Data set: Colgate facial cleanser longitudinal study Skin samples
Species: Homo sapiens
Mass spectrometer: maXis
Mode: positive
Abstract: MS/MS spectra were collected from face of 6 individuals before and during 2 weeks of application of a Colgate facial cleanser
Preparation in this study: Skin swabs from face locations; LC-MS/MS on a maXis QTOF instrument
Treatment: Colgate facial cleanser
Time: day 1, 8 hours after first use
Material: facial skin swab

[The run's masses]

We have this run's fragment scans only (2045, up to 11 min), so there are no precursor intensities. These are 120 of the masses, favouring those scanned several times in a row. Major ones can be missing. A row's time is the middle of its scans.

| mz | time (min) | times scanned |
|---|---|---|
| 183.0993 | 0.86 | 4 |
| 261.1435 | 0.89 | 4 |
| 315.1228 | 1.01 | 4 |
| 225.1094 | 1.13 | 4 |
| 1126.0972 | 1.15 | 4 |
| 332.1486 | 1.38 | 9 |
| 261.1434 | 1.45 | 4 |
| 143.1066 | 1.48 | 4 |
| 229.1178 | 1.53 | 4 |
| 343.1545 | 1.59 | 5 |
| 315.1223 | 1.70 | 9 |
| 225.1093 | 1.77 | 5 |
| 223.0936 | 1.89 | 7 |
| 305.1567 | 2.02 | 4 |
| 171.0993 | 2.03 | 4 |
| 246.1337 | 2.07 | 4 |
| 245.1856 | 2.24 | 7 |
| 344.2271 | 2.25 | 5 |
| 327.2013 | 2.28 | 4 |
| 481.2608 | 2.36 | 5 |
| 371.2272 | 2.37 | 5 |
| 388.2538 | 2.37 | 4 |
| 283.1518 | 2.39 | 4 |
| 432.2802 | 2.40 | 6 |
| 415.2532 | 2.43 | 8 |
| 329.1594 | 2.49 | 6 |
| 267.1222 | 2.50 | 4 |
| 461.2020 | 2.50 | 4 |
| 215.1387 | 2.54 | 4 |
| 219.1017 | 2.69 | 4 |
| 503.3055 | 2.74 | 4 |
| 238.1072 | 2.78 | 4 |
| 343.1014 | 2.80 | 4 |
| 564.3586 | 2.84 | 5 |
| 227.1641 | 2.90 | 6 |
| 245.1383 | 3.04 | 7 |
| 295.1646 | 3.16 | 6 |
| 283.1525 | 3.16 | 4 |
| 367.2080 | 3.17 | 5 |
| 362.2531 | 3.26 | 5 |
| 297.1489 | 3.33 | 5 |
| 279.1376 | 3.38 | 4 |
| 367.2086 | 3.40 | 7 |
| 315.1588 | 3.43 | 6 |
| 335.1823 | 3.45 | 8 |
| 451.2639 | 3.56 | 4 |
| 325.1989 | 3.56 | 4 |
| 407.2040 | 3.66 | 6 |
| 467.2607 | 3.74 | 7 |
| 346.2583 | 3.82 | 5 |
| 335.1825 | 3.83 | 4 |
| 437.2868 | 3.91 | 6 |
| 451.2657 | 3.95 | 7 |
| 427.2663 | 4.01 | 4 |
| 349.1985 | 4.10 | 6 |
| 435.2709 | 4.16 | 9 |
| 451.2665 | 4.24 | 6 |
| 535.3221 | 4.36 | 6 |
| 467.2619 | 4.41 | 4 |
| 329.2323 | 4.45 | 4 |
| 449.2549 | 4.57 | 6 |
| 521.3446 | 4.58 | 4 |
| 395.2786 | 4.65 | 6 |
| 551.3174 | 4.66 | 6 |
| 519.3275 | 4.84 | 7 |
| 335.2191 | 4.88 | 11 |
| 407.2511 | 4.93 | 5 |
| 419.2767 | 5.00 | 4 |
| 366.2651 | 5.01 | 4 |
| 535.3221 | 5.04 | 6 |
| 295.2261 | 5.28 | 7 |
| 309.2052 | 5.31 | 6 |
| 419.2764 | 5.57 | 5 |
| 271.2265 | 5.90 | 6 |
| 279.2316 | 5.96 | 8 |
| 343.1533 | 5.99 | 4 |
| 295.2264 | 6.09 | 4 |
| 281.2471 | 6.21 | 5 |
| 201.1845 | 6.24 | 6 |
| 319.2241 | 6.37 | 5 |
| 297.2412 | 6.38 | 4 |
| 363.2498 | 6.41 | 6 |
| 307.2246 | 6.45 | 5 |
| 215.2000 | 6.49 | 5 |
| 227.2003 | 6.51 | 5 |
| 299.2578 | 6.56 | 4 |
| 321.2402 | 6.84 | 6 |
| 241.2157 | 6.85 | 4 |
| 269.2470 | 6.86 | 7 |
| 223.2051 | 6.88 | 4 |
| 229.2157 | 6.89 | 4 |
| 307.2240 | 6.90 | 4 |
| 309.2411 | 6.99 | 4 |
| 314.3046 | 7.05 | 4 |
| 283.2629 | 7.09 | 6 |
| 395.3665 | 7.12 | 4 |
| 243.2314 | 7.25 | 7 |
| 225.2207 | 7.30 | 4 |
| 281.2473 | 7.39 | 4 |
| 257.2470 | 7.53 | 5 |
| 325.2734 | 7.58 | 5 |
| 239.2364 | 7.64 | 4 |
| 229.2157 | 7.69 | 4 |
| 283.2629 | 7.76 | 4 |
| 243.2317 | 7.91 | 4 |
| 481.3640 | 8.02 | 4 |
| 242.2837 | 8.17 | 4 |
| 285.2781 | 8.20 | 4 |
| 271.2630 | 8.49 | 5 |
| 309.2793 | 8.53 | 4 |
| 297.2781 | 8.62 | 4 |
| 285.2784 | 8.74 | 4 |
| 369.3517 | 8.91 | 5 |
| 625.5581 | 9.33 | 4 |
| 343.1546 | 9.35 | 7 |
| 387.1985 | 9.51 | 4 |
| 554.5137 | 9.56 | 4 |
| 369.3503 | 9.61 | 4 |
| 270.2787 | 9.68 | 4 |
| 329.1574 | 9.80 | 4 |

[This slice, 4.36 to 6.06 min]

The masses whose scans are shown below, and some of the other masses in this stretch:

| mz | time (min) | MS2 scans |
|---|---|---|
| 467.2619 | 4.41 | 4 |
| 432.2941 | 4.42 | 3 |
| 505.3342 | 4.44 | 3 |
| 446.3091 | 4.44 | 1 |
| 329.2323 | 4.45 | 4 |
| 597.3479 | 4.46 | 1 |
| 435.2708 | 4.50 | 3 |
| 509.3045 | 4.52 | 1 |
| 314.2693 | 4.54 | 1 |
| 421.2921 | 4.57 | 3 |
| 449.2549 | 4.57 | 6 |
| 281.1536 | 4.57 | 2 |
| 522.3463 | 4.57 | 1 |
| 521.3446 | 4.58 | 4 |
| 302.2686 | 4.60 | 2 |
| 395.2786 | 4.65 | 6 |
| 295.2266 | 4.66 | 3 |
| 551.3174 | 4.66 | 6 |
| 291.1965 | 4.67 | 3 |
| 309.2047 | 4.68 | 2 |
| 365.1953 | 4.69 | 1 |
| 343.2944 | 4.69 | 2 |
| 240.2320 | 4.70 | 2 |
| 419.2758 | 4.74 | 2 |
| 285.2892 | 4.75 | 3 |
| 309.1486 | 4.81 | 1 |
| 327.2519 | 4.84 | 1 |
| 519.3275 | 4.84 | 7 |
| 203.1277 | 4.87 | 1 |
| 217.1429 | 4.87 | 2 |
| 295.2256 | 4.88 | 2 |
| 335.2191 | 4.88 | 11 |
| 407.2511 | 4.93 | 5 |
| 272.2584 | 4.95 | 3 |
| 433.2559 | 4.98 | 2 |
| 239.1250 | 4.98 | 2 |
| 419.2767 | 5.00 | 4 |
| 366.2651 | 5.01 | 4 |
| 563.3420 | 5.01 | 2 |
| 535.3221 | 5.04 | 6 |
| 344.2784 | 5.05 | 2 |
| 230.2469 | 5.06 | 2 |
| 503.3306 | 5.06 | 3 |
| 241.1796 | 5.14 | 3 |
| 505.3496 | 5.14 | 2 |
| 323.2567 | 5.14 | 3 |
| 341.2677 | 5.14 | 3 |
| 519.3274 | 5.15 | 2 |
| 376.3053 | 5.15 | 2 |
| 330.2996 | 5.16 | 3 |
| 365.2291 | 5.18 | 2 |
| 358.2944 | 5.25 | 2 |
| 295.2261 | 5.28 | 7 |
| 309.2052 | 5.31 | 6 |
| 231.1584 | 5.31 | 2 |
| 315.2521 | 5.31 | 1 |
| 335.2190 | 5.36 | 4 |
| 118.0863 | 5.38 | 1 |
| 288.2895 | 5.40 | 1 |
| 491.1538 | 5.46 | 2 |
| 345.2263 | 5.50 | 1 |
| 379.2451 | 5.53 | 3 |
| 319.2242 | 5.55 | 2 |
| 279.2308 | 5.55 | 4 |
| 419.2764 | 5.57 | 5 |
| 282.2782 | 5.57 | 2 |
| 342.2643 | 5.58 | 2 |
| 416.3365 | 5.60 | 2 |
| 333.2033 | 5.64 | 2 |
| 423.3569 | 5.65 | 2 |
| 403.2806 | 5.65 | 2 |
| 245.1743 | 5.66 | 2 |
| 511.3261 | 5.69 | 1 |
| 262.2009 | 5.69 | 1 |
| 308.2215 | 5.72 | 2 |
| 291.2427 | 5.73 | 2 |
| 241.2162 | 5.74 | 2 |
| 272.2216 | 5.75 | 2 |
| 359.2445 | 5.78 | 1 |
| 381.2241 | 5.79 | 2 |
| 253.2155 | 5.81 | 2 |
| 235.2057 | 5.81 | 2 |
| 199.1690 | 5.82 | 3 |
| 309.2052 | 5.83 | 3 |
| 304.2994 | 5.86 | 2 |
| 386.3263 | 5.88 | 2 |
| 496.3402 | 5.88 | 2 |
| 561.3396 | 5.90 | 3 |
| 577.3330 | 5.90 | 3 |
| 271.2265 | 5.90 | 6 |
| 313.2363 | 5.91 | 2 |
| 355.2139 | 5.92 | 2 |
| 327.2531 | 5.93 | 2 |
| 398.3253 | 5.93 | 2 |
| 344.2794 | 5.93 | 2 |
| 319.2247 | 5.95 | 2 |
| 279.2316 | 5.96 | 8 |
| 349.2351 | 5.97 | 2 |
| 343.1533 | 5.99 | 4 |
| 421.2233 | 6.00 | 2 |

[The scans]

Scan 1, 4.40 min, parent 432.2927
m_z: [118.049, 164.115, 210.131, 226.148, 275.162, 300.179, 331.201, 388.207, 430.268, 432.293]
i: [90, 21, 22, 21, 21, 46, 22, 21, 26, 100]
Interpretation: Fragments with one fitting formula: 118.049 C4H8NO3+. No formula scored well. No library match.

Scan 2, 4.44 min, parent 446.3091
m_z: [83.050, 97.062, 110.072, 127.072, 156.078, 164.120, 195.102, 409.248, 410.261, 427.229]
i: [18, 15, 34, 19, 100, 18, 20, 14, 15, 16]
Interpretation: Fragments with one fitting formula: 83.050 C5H7O+. No formula scored well. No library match.

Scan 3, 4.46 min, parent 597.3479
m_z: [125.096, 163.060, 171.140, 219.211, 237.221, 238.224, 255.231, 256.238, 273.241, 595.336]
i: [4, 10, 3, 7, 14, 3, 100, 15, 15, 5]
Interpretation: Likely formula C28H52O13 ([M+H]+, ion C28H53O13+). (p = 0.95)

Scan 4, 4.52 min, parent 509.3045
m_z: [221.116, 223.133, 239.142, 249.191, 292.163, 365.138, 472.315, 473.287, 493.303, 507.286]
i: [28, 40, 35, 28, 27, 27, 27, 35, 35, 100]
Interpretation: Losses from the precursor: 2 H2O to 473.287. No formula scored well. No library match.

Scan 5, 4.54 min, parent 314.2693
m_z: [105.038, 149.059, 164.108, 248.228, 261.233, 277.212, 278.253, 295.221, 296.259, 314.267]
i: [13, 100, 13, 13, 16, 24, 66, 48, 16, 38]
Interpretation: Losses from the precursor: H2O to 296.259. Ion formula probably C18H36NO3+.

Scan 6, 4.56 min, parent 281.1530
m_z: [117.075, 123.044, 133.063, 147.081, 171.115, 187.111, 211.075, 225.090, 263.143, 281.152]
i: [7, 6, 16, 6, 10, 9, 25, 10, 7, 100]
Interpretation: Likely formula C19H20O2 ([M+H]+, ion C19H21O2+). (p = 0.87).
Possible structures for C19H20O2 [M+H]+ (probability): Oc1ccc2cc1Oc1ccc(cc1)CCCC=CCC2 42%; not listed 58%

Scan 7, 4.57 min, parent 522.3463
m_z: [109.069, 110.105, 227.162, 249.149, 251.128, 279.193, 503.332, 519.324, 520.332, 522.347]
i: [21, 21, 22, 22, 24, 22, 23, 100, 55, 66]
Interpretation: No formula scored well. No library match.

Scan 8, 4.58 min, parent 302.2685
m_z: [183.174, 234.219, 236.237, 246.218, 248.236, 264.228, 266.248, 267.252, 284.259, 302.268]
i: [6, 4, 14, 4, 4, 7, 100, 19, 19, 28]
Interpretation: Ion formula C17H36NO3+; adduct and structure open. (p = 1.00)

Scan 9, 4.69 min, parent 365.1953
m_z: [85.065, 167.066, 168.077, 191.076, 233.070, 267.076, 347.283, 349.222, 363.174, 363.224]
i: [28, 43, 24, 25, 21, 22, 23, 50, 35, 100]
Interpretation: Ion formula probably C20H29O6+. Much of the strong signal is not assigned to this ion.

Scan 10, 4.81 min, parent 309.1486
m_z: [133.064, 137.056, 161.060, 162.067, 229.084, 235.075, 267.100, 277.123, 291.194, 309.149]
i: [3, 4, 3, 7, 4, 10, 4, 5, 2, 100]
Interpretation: Ion formula C20H21O3+; adduct and structure open. (p = 0.95)

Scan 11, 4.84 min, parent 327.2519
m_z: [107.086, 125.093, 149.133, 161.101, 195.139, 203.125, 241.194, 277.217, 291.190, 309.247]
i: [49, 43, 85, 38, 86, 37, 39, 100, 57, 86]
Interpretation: Ion formula probably C19H35O4+. Much of the strong signal is not assigned to this ion.

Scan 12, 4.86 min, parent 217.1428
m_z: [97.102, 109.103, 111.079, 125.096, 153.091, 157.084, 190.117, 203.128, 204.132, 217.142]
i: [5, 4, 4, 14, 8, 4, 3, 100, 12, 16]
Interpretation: Likely formula C11H20O4 ([M+H]+, ion C11H21O4+). (p = 0.98).
Possible structures for C11H20O4 [M+H]+ (probability): Dimethyl azelate, COC(=O)CCCCCCCC(=O)OC 41%; Undecanedioic acid, O=C(O)CCCCCCCCCC(=O)O 6%; 10-Methoxy-10-oxodecanoic acid, COC(=O)CCCCCCCCC(=O)O 4%; not listed 49%

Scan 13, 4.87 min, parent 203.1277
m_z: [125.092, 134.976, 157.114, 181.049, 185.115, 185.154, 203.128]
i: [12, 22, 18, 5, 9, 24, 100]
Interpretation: Ion formula probably C10H19O4+. This scan alone may not settle the call.

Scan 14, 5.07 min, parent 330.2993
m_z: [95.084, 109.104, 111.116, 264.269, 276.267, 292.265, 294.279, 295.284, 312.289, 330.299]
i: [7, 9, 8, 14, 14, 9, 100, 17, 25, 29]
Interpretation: Ion formula C19H40NO3+; adduct and structure open. (p = 0.98)

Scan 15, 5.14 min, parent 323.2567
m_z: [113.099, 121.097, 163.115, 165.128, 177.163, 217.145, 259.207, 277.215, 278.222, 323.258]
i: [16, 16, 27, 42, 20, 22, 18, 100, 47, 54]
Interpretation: Ion formula C20H35O3+; adduct and structure open. (p = 0.98)

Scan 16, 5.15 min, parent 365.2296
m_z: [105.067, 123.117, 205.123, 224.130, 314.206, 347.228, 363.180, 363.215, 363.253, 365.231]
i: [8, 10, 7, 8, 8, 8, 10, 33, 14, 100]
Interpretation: Fragments with one fitting formula: 123.117 C9H15+. No formula scored well. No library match.

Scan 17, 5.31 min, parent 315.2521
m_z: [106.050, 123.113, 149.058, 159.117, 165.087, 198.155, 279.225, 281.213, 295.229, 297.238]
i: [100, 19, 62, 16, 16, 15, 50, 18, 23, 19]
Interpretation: Likely formula C18H34O4 ([M+H]+, ion C18H35O4+). Much of the strong signal is not assigned to this ion.

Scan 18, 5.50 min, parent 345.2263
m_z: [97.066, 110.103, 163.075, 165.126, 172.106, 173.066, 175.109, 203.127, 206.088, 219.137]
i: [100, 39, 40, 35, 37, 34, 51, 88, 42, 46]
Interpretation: Fragments with one fitting formula: 97.066 C6H9O+. No formula scored well. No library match.

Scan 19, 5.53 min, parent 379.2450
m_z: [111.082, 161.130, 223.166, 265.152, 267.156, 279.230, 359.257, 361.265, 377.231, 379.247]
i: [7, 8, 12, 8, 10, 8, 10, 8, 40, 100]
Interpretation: Ion formula probably C20H36NaO5+. This ion alone may not settle the call.

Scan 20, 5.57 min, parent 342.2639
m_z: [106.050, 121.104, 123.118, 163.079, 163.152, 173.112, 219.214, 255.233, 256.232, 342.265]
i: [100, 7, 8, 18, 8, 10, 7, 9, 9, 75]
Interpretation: Ion formula C19H36NO4+; adduct and structure open. (p = 0.99)

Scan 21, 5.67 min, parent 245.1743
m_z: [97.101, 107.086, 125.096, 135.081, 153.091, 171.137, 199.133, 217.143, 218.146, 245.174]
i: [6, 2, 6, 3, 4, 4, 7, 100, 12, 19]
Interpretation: [M+H]+ of C13H24O4. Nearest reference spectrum Diethyl azelate, CCOC(=O)CCCCCCCC(=O)OCC; the fit is partial, so an isomer is as likely.

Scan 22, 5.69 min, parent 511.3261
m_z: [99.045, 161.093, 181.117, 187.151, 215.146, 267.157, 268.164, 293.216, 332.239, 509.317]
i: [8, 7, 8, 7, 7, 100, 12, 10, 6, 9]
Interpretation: Comes out with scan 21, and the two masses fit one molecule, C13H24O4, as [M+H]+ there and [2M+Na]+ here. [2M+Na]+ of C13H24O4; best candidate, uncertain: Diethyl azelate, CCOC(=O)CCCCCCCC(=O)OCC. This ion alone may not settle the call. (p = 0.70)

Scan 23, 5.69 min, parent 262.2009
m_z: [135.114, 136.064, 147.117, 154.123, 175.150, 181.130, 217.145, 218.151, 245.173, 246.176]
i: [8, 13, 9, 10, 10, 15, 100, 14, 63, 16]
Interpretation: Comes out with scan 21, and together they fit one molecule, C13H24O4, as [M+H]+ there and [M+NH4]+ here. The ion is then C13H28NO4+.

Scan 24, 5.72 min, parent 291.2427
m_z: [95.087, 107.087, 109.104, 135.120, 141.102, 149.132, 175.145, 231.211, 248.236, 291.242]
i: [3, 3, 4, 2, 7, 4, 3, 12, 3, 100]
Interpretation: Ion formula probably C18H31N2O+. (p = 0.57)

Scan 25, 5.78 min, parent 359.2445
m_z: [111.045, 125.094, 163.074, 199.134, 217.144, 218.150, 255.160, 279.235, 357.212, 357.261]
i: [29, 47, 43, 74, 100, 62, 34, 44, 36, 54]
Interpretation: Fragments with one fitting formula: 111.045 C6H7O2+. Formula candidates: C19H35O6+, score 0.50. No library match.

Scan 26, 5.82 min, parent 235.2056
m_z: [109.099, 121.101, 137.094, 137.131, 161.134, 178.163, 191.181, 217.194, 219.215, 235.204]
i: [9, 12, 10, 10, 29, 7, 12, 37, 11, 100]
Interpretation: Losses from the precursor: H2O to 217.194. Ion formula probably C16H27O+. (p = 0.87).
Possible structures for C16H26O [M+H]+ (probability): 5-butyl-1,8a-dimethyl-2,3,7,8-tetrahydro-1H-naphthalen-2-ol, CCCCC1=CCCC2(C)C1=CCC(O)C2C 14%; CC1=CCC(C2=CCCC(C(C)O)C2)C1(C)C 13%; CC1OC2(C)CCC3CCCC=C3C2(C)C1C 8%; not listed 65%

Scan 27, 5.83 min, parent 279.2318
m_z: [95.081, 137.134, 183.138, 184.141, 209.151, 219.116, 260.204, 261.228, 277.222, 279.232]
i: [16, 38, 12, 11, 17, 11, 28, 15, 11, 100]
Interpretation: Ion formula C18H31O2+; adduct and structure open.

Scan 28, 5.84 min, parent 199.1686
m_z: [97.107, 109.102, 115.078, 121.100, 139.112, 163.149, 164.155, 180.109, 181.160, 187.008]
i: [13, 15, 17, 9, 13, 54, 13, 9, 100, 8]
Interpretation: Fragments with one fitting formula: 109.102 C8H13+. Formula candidates: C12H23O2+, score 0.93. The first would be C12H22O2 as [M+H]+. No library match.

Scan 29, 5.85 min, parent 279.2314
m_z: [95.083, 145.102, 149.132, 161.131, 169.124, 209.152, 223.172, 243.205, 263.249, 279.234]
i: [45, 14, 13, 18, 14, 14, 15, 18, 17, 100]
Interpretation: Ion formula probably C18H31O2+.

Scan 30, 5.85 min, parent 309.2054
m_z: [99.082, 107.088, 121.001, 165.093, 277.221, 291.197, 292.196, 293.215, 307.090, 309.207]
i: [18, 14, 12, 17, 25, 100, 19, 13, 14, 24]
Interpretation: Losses from the precursor: H2O to 291.197. Ion formula probably C18H29O4+.

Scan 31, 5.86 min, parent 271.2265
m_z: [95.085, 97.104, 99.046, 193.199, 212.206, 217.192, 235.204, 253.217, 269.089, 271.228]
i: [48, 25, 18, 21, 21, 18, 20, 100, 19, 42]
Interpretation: Losses from the precursor: H2O to 253.217. Likely formula C16H30O3 ([M+H]+, ion C16H31O3+).

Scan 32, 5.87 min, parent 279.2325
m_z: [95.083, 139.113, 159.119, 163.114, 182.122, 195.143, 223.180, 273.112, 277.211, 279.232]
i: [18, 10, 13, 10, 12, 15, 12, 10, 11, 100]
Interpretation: Ion formula C18H31O2+; adduct and structure open. This scan alone may not settle the call.

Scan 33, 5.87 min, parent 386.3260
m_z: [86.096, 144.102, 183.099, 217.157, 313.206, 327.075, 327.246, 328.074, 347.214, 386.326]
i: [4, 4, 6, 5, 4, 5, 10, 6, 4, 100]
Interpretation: Fragments with one fitting formula: 86.096 C5H12N+. No formula scored well. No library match.

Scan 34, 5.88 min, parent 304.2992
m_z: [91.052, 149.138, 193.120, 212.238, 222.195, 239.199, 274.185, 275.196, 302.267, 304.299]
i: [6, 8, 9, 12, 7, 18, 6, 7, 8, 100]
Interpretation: Ion formula probably C21H38N+.

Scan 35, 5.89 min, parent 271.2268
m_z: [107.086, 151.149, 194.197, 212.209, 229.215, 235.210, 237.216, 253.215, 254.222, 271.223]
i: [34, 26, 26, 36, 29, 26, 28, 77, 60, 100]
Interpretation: Losses from the precursor: H2O to 253.215. No formula scored well. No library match.

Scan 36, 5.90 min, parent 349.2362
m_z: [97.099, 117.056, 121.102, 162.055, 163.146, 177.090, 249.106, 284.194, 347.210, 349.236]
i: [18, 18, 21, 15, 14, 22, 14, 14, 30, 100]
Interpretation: Ion formula probably C19H34NaO4+. This ion alone may not settle the call.

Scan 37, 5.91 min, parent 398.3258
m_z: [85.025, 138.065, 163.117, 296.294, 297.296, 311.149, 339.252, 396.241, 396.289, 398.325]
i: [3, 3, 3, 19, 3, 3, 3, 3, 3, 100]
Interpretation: Losses from the precursor: C3H9N to 339.252. Ion formula probably C23H44NO4+.

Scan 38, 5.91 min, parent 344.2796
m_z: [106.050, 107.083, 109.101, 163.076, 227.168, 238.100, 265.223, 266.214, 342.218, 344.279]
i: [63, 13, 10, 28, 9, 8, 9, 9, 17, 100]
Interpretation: Ion formula probably C19H38NO4+. (p = 0.86)

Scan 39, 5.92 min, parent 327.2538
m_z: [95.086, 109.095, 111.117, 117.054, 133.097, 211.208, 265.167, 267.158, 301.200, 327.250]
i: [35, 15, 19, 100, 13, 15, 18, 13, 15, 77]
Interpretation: Ion formula probably C19H35O4+.

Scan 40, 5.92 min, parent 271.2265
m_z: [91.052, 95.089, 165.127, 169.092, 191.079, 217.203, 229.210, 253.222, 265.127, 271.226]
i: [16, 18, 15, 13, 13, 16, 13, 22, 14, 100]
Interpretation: Ion formula probably C16H31O3+. Much of the strong signal is not assigned to this ion.

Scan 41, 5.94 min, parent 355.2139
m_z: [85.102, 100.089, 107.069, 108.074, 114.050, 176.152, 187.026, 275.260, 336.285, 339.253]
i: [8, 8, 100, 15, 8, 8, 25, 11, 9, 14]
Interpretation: [M+H]+ of C16H34O6S; probably 2-(2-dodecoxyethoxy)ethyl hydrogen sulfate, CCCCCCCCCCCCOCCOCCOS(=O)(=O)O or a near isomer. This scan alone may not settle the call. (p = 0.71)

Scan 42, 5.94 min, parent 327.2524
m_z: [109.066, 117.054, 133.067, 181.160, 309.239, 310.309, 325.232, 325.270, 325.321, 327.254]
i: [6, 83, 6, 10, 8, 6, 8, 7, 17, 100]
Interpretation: Ion formula C19H35O4+; adduct and structure open. (p = 0.90)

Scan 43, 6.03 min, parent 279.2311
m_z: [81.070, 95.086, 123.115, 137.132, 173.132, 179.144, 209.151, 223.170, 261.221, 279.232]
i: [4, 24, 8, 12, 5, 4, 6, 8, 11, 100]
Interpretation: Ion formula C18H31O2+; adduct and structure open. (p = 1.00)

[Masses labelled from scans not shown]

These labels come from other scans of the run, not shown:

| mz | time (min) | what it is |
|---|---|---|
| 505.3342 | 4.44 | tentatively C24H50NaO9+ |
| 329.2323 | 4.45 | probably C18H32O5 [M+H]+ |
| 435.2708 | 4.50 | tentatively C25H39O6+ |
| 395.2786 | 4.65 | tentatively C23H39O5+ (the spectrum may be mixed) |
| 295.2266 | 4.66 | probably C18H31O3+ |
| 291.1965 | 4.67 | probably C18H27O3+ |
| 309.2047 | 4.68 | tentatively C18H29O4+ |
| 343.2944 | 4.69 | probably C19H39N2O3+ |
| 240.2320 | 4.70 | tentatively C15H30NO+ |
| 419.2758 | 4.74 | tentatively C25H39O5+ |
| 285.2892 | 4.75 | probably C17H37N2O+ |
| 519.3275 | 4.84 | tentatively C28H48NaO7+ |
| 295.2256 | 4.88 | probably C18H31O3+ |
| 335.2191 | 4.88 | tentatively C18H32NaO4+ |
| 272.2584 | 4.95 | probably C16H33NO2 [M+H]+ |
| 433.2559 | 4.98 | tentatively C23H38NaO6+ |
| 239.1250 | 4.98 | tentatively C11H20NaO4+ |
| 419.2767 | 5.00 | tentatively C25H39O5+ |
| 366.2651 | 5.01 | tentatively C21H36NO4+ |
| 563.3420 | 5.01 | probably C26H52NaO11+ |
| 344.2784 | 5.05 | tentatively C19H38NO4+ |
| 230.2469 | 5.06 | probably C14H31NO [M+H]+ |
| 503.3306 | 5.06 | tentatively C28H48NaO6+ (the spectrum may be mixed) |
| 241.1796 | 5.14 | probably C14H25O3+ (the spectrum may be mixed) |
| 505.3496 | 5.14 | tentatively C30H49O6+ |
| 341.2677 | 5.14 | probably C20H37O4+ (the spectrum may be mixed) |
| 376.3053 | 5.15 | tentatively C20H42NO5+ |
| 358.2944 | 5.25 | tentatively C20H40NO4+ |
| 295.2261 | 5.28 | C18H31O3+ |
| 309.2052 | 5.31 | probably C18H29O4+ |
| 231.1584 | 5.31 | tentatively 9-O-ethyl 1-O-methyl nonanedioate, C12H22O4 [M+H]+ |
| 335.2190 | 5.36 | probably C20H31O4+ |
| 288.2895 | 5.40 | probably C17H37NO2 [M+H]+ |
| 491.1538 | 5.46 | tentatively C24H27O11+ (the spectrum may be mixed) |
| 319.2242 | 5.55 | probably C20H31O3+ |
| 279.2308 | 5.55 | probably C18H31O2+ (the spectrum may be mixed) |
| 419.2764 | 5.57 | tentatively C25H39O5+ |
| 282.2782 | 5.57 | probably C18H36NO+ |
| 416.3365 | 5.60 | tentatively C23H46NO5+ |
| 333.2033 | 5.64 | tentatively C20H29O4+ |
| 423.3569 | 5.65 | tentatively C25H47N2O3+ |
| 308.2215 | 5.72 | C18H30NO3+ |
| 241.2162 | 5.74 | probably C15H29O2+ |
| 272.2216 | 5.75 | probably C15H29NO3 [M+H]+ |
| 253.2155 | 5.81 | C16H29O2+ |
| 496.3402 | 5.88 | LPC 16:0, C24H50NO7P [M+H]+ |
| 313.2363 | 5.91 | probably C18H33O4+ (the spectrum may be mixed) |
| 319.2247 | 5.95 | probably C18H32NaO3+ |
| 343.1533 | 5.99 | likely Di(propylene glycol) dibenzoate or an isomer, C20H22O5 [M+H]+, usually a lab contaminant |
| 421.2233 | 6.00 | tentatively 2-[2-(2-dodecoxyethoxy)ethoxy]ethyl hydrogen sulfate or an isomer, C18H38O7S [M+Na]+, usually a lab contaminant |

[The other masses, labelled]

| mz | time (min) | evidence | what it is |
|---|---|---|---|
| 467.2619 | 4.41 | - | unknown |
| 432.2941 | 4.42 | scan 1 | unknown |
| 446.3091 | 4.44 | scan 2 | unknown |
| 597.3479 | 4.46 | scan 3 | probably C28H52O13 [M+H]+ |
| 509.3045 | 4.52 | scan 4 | unknown |
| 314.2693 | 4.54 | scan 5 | tentatively C18H36NO3+ |
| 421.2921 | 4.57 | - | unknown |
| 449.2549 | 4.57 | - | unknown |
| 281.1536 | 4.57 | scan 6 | probably C19H20O2 [M+H]+ |
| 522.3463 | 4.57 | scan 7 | unknown |
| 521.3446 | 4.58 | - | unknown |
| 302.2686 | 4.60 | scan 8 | C17H36NO3+ |
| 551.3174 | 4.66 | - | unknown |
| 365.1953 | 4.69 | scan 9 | tentatively C20H29O6+ (the spectrum may be mixed) |
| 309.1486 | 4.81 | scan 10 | C20H21O3+ |
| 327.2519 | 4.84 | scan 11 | tentatively C19H35O4+ (the spectrum may be mixed) |
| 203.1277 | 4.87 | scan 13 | tentatively C10H19O4+ |
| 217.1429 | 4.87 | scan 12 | probably C11H20O4 [M+H]+ |
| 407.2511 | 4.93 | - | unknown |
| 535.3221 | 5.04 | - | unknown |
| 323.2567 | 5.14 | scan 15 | C20H35O3+ |
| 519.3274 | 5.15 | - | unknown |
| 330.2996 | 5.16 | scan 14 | C19H40NO3+ |
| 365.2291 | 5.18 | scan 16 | unknown |
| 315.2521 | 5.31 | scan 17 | probably C18H34O4 [M+H]+ (the spectrum may be mixed) |
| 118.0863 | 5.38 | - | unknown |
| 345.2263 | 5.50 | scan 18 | unknown |
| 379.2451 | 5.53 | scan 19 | tentatively C20H36NaO5+ |
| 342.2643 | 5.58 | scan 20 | C19H36NO4+ |
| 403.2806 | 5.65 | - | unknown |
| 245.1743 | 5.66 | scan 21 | tentatively Diethyl azelate or an isomer, C13H24O4 [M+H]+, usually a lab contaminant |
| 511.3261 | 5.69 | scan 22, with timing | probably [2M+Na]+ of the molecule that gives 245.1743 (tentatively Diethyl azelate or an isomer), usually a lab contaminant |
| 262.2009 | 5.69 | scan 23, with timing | probably [M+NH4]+ of the molecule that gives 245.1743 (tentatively Diethyl azelate or an isomer), usually a lab contaminant |
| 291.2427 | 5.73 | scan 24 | tentatively C18H31N2O+ |
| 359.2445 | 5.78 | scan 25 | unknown |
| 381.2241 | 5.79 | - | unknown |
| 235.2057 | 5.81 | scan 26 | tentatively C16H27O+ |
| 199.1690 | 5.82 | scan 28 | unknown |
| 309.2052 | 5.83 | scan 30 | tentatively C18H29O4+ |
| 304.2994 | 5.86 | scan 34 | tentatively C21H38N+ |
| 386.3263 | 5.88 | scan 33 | unknown |
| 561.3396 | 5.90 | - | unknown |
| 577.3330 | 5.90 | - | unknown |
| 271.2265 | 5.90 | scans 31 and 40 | probably C16H30O3 [M+H]+ |
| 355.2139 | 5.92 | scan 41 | likely 2-(2-dodecoxyethoxy)ethyl hydrogen sulfate or an isomer, C16H34O6S [M+H]+, usually a lab contaminant |
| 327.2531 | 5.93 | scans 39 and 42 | tentatively C19H35O4+ |
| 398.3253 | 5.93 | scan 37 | tentatively C23H44NO4+ |
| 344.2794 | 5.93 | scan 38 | tentatively C19H38NO4+ |
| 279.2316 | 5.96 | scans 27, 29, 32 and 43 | probably C18H31O2+ |
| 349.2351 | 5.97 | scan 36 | tentatively C19H34NaO4+ |

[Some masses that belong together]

- At 5.66 min, 3 masses probably come from one molecule, tentatively Diethyl azelate or an isomer (C13H24O4), usually a lab contaminant: 245.1743 [M+H]+, 262.2009 [M+NH4]+ and 511.3261 [2M+Na]+.